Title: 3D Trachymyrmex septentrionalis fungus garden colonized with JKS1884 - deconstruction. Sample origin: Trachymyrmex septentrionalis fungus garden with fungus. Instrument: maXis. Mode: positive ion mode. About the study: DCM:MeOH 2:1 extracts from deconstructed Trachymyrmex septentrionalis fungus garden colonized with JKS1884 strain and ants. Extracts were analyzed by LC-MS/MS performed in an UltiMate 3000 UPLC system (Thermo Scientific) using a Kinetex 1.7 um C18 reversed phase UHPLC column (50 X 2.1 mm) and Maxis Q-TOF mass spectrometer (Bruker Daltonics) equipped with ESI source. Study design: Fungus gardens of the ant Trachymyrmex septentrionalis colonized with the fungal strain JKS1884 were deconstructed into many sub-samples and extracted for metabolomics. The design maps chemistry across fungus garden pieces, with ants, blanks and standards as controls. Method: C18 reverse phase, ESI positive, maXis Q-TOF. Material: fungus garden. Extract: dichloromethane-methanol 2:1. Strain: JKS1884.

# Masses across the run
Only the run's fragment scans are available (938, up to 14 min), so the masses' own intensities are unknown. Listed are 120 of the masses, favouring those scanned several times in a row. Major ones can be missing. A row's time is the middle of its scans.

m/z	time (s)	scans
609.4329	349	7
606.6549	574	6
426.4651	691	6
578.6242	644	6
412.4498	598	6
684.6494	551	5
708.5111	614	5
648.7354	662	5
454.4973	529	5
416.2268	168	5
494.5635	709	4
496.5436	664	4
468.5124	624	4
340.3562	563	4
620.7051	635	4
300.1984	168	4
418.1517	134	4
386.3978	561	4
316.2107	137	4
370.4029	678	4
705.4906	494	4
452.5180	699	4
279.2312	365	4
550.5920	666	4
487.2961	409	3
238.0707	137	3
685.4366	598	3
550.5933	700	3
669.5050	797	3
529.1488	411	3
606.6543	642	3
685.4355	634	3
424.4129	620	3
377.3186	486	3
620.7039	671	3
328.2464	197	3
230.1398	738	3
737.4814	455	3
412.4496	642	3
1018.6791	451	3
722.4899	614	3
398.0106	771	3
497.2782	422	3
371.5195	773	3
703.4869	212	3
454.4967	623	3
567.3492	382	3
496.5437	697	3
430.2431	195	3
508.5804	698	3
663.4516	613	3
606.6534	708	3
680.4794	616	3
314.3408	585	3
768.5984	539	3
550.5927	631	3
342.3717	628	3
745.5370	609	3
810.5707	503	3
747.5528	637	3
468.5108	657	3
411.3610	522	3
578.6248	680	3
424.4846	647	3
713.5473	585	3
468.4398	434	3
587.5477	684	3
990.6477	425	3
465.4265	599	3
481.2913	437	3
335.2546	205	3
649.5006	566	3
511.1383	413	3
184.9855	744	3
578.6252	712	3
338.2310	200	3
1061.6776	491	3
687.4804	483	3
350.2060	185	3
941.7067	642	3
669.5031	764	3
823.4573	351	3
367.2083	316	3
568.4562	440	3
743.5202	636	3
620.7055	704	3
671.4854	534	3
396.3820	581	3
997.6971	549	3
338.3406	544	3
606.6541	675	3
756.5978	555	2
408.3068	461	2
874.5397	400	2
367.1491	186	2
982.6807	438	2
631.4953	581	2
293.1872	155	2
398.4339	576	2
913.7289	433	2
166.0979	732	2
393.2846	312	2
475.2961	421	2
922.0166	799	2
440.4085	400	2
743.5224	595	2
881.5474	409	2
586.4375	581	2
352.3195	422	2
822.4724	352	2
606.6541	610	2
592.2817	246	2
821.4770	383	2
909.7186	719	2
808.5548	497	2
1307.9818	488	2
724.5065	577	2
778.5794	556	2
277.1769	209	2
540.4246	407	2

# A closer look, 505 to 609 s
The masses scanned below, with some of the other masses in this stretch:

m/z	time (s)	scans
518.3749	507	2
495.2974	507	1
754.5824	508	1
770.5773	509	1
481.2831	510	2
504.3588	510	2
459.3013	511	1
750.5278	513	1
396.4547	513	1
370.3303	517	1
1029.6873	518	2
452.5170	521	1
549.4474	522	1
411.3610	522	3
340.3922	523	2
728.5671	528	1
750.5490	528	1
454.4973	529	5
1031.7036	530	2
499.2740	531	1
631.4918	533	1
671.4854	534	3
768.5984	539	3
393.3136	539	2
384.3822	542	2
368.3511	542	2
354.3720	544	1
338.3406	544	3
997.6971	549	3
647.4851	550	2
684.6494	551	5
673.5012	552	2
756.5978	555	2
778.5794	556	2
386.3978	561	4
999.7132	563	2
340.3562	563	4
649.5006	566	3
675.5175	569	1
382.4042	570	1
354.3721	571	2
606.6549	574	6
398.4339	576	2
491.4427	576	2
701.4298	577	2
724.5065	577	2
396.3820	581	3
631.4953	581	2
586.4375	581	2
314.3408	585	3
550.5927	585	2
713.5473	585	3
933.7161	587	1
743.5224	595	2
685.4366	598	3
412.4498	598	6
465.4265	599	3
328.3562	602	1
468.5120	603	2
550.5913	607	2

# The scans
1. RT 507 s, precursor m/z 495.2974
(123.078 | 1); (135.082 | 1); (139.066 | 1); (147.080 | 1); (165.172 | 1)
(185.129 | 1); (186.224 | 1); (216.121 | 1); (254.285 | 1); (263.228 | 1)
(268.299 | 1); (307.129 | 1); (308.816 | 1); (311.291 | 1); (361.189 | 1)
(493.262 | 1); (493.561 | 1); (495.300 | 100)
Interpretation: The ion is C29H45NaO3P+. This ion alone may not settle the call.

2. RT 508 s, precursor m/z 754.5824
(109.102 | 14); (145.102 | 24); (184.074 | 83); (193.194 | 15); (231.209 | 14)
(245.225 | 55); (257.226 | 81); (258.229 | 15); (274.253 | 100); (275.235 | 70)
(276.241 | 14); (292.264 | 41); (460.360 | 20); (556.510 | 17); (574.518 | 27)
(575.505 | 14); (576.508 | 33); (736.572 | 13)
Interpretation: Precursor loses H2O to 736.572, C6H12O6 to 574.518. Fragments with one fitting formula: 145.102 C11H13+, 109.102 C8H13+.

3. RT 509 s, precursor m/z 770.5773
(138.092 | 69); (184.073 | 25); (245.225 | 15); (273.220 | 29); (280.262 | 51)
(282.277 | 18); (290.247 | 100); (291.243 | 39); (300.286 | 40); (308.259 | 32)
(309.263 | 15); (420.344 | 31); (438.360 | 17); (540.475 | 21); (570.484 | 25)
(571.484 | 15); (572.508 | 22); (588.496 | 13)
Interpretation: Ion formula probably C43H80NO10+. (p = 0.71).
Peak assignments: 138.092: C8H12NO+ | 290.247: C19H32NO+ | 308.259: C19H34NO2+ | 438.360: C26H48NO4+ | 572.508: C37H66NO3+ loss of C6H14O7

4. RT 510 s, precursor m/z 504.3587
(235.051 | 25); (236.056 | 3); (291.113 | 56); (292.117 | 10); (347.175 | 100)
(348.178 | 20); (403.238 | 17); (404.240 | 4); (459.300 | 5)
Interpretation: Ion formula probably C30H51NO3P+. This scan alone may not settle the call.

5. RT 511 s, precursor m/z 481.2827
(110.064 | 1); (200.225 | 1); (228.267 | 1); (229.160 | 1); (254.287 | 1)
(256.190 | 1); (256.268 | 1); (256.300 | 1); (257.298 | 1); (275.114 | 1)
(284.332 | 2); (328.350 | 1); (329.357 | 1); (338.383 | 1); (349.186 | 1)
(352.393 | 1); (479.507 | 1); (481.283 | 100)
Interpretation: The ion is C28H43NaO3P+. This ion alone may not settle the call.

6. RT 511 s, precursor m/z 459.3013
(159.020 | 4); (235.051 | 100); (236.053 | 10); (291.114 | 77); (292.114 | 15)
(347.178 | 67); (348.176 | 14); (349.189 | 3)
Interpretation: Ion C28H44O3P+, likely [M+H]+ of C28H43O3P; structure open. (p = 0.90). Class: Benzene and substituted derivatives.
Peak assignments: 235.051: C12H12O3P+ | 291.114: C16H20O3P+ loss of C12H24 | 347.178: C20H28O3P+ loss of C8H16
Chance of each structure for C28H43O3P [M+H]+: 0.49 bis(2,4-ditert-butylphenyl) hydrogen phosphite, CC(C)(C)c1ccc(OP(O)Oc2ccc(C(C)(C)C)cc2C(C)(C)C)c(C(C)(C)C)c1 | 0.03 bis(3,5-ditert-butylphenyl) hydrogen phosphite, CC(C)(C)c1cc(OP(O)Oc2cc(C(C)(C)C)cc(C(C)(C)C)c2)cc(C(C)(C)C)c1 | 0.03 bis(3,4-ditert-butylphenyl) hydrogen phosphite, CC(C)(C)c1ccc(OP(O)Oc2ccc(C(C)(C)C)c(C(C)(C)C)c2)cc1C(C)(C)C | 0.45 something else

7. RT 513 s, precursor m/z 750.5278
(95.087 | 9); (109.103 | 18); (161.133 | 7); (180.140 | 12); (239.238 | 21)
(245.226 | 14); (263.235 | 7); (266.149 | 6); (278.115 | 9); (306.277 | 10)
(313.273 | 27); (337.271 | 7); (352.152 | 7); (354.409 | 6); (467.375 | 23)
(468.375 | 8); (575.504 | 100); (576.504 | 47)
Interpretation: Fragments with one fitting formula: 161.133 C12H17+.

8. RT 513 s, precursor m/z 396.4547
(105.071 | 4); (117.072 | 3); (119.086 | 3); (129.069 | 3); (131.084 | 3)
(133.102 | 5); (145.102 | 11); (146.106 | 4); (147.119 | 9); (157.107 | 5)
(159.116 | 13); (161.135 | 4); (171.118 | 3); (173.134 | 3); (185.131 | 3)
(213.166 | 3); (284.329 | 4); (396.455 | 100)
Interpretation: Fragments with one fitting formula: 171.118 C13H15+, 159.116 C12H15+, 145.102 C11H13+, 133.102 C10H13+, 119.086 C9H11+, 105.071 C8H9+.

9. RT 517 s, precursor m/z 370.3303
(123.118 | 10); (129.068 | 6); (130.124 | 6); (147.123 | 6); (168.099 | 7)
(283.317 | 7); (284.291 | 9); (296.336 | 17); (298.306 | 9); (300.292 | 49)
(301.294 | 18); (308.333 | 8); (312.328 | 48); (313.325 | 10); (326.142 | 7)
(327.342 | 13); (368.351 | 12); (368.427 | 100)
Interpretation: Fragments with one fitting formula: 123.118 C9H15+.

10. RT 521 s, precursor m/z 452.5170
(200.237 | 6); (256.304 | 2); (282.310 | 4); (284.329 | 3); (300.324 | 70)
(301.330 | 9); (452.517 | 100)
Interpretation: Ion formula probably C31H66N+.

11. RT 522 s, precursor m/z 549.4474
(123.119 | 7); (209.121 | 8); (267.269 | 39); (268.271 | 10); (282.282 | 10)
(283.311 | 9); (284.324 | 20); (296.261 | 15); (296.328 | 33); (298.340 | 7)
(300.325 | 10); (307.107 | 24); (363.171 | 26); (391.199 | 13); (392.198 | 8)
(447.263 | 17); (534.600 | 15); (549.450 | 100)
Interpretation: The ion is C32H62NaO5+. This ion alone may not settle the call. Some main peaks are unassigned, so the spectrum may be mixed.

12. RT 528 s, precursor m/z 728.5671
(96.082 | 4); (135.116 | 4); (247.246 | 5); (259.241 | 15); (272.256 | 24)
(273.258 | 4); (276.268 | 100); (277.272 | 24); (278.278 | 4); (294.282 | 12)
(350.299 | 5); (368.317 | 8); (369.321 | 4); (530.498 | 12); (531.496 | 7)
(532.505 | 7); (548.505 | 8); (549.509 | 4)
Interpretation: Ion C41H78NO9+, likely [M+H]+ of C41H77NO9; structure open. (p = 0.90). Class: Sphingolipids. This scan alone may not settle the call.
Peak assignments: 259.241: C19H31+ | 276.268: C19H34N+ | 368.317: C22H42NO3+ | 548.505: C35H66NO3+ loss of C6H12O6

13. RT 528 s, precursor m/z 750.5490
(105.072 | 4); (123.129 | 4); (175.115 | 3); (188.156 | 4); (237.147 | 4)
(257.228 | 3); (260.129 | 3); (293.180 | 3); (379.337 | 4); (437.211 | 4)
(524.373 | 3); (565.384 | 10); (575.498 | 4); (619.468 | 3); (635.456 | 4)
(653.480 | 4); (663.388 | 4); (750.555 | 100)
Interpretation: Appears at about the same time as scan 12, and together they fit one molecule, C41H77NO9, as [M+H]+ there and [M+Na]+ here. That would make the ion C41H77NNaO9+.

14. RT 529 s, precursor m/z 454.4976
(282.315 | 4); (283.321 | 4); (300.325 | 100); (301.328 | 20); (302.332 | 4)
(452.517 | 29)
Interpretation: Ion formula probably C30H64NO+. (p = 0.81).
Peak assignments: 282.315: C19H40N+ loss of C11H24O | 300.325: C19H42NO+ loss of C11H22

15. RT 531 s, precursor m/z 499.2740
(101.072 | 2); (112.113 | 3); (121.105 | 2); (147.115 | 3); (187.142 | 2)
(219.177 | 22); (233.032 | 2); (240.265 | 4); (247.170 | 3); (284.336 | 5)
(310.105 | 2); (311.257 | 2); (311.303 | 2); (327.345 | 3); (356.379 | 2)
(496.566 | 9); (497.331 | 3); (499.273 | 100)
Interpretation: Fragments with one fitting formula: 112.113 C7H14N+.

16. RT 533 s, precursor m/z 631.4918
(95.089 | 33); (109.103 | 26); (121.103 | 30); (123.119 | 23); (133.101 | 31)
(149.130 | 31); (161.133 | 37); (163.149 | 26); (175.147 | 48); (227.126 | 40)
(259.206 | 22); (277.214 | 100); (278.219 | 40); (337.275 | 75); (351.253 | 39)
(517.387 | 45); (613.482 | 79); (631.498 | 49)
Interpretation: Ion formula probably C39H67O6+.

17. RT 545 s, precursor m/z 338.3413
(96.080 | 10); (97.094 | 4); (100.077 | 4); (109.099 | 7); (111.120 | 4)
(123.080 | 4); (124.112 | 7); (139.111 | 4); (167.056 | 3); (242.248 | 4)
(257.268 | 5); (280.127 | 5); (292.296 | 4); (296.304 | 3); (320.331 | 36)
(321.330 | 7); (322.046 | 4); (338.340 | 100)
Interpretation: The ion is C22H44NO+. (p = 0.91).
Peak assignments: 96.080: C6H10N+ | 123.080: C8H11O+ | 124.112: C8H14N+ | 242.248: C15H32NO+ loss of C7H12 | 320.331: C22H42N+ loss of H2O | 338.340: C22H44NO+ precursor

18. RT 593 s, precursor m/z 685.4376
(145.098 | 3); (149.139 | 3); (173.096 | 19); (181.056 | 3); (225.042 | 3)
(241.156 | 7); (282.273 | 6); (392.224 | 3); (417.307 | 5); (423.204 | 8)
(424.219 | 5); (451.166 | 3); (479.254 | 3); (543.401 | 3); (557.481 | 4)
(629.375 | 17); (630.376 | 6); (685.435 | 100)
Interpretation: Precursor loses C4H8 to 629.375. Fragments with one fitting formula: 149.139 C5H17N4O+.

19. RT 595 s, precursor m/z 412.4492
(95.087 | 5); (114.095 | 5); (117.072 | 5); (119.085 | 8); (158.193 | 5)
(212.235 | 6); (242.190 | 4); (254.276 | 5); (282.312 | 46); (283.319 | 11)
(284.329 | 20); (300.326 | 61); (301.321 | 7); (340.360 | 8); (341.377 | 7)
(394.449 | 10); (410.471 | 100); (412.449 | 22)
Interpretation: Ion formula probably C27H58NO+. This scan alone may not settle the call. Some main peaks are unassigned, so the spectrum may be mixed.

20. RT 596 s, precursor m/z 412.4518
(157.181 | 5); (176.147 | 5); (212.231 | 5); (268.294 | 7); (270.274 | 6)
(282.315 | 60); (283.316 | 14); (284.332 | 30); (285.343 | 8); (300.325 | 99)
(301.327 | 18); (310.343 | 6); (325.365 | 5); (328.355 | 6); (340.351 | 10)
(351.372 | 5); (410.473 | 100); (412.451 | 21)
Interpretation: Ion formula probably C27H58NO+. This scan alone may not settle the call.

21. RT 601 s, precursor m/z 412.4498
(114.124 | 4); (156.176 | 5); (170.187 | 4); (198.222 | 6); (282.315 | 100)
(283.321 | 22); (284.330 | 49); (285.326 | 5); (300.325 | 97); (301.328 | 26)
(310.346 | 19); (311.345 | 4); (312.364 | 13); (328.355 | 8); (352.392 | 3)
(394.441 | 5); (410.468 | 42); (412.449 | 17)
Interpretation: Ion formula probably C27H58NO+. This scan alone may not settle the call.

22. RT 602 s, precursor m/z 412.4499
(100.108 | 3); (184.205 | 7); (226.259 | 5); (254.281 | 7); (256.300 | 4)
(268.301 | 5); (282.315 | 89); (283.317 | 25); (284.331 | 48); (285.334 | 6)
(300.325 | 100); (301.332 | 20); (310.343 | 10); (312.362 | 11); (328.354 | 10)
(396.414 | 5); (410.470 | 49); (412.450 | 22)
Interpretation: The ion is C27H58NO+. This scan alone may not settle the call.

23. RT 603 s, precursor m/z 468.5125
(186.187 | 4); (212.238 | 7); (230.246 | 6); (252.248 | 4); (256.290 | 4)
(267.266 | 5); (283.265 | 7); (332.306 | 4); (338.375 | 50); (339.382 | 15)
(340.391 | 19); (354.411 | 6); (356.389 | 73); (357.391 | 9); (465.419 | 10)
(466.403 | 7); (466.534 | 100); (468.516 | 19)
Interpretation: Ion formula probably C31H66NO+.

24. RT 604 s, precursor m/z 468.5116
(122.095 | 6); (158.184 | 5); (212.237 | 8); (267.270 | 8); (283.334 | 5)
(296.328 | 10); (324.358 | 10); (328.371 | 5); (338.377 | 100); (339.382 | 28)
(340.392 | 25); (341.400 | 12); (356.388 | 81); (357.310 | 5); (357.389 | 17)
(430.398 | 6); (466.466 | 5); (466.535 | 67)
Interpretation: Ion formula probably C31H66NO+.

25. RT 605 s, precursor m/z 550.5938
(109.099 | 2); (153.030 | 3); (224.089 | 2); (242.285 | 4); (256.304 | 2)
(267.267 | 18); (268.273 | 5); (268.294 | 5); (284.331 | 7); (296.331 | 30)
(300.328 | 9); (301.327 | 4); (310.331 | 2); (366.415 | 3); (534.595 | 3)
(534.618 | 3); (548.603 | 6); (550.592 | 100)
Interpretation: Fragments with one fitting formula: 153.030 C6H5N2O3+. Formula candidates: C37H76NO+, score 0.35.

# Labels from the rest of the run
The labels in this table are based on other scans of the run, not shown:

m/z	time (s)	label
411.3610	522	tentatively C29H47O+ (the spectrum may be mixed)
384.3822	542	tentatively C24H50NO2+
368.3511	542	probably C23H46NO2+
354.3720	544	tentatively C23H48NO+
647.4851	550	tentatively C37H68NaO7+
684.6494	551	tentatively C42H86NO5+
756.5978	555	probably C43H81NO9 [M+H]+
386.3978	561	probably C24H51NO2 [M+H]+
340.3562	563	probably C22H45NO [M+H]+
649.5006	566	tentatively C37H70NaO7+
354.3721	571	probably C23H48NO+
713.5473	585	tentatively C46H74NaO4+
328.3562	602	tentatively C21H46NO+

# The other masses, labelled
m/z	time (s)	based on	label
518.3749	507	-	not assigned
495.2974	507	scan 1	probably C29H45NaO3P+
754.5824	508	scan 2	not assigned
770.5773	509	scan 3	tentatively C43H80NO10+
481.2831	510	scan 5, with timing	probably [M+Na]+ of the molecule that gives 459.3013 (C28H43O3P)
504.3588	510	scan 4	tentatively C30H51NO3P+
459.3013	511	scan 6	probably C28H43O3P [M+H]+
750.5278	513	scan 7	not assigned
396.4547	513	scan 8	not assigned
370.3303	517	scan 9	not assigned
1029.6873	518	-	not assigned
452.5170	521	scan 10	tentatively C31H66N+
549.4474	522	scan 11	probably C32H62NaO5+ (the spectrum may be mixed)
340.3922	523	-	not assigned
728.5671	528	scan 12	probably C41H77NO9 [M+H]+
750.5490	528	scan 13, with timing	probably [M+Na]+ of the molecule that gives 728.5671 (C41H77NO9)
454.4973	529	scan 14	tentatively C30H64NO+
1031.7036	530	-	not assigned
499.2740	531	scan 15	not assigned
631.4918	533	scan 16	tentatively C39H67O6+
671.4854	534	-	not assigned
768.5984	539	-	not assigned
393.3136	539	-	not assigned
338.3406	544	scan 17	C22H44NO+
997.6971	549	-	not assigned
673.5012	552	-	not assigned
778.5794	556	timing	probably [M+Na]+ of the molecule that gives 756.5978 (C43H81NO9)
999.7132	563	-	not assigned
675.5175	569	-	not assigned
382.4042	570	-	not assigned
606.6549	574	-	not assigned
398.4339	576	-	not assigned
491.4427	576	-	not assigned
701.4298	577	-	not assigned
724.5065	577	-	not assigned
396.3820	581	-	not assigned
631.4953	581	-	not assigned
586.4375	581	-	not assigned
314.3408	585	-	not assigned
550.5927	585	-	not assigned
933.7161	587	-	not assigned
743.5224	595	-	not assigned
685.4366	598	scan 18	not assigned
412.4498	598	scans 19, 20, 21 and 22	tentatively C27H58NO+ (the spectrum may be mixed)
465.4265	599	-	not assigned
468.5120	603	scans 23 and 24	tentatively C31H66NO+
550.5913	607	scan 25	not assigned

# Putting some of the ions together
- At 511 s, 2 masses probably come from one molecule, C28H43O3P: 459.3013 [M+H]+ and 481.2831 [M+Na]+.
- At 528 s, 2 masses probably come from one molecule, C41H77NO9: 728.5671 [M+H]+ and 750.5490 [M+Na]+.
- At 555 s, 2 masses probably come from one molecule, C43H81NO9: 756.5978 [M+H]+ and 778.5794 [M+Na]+.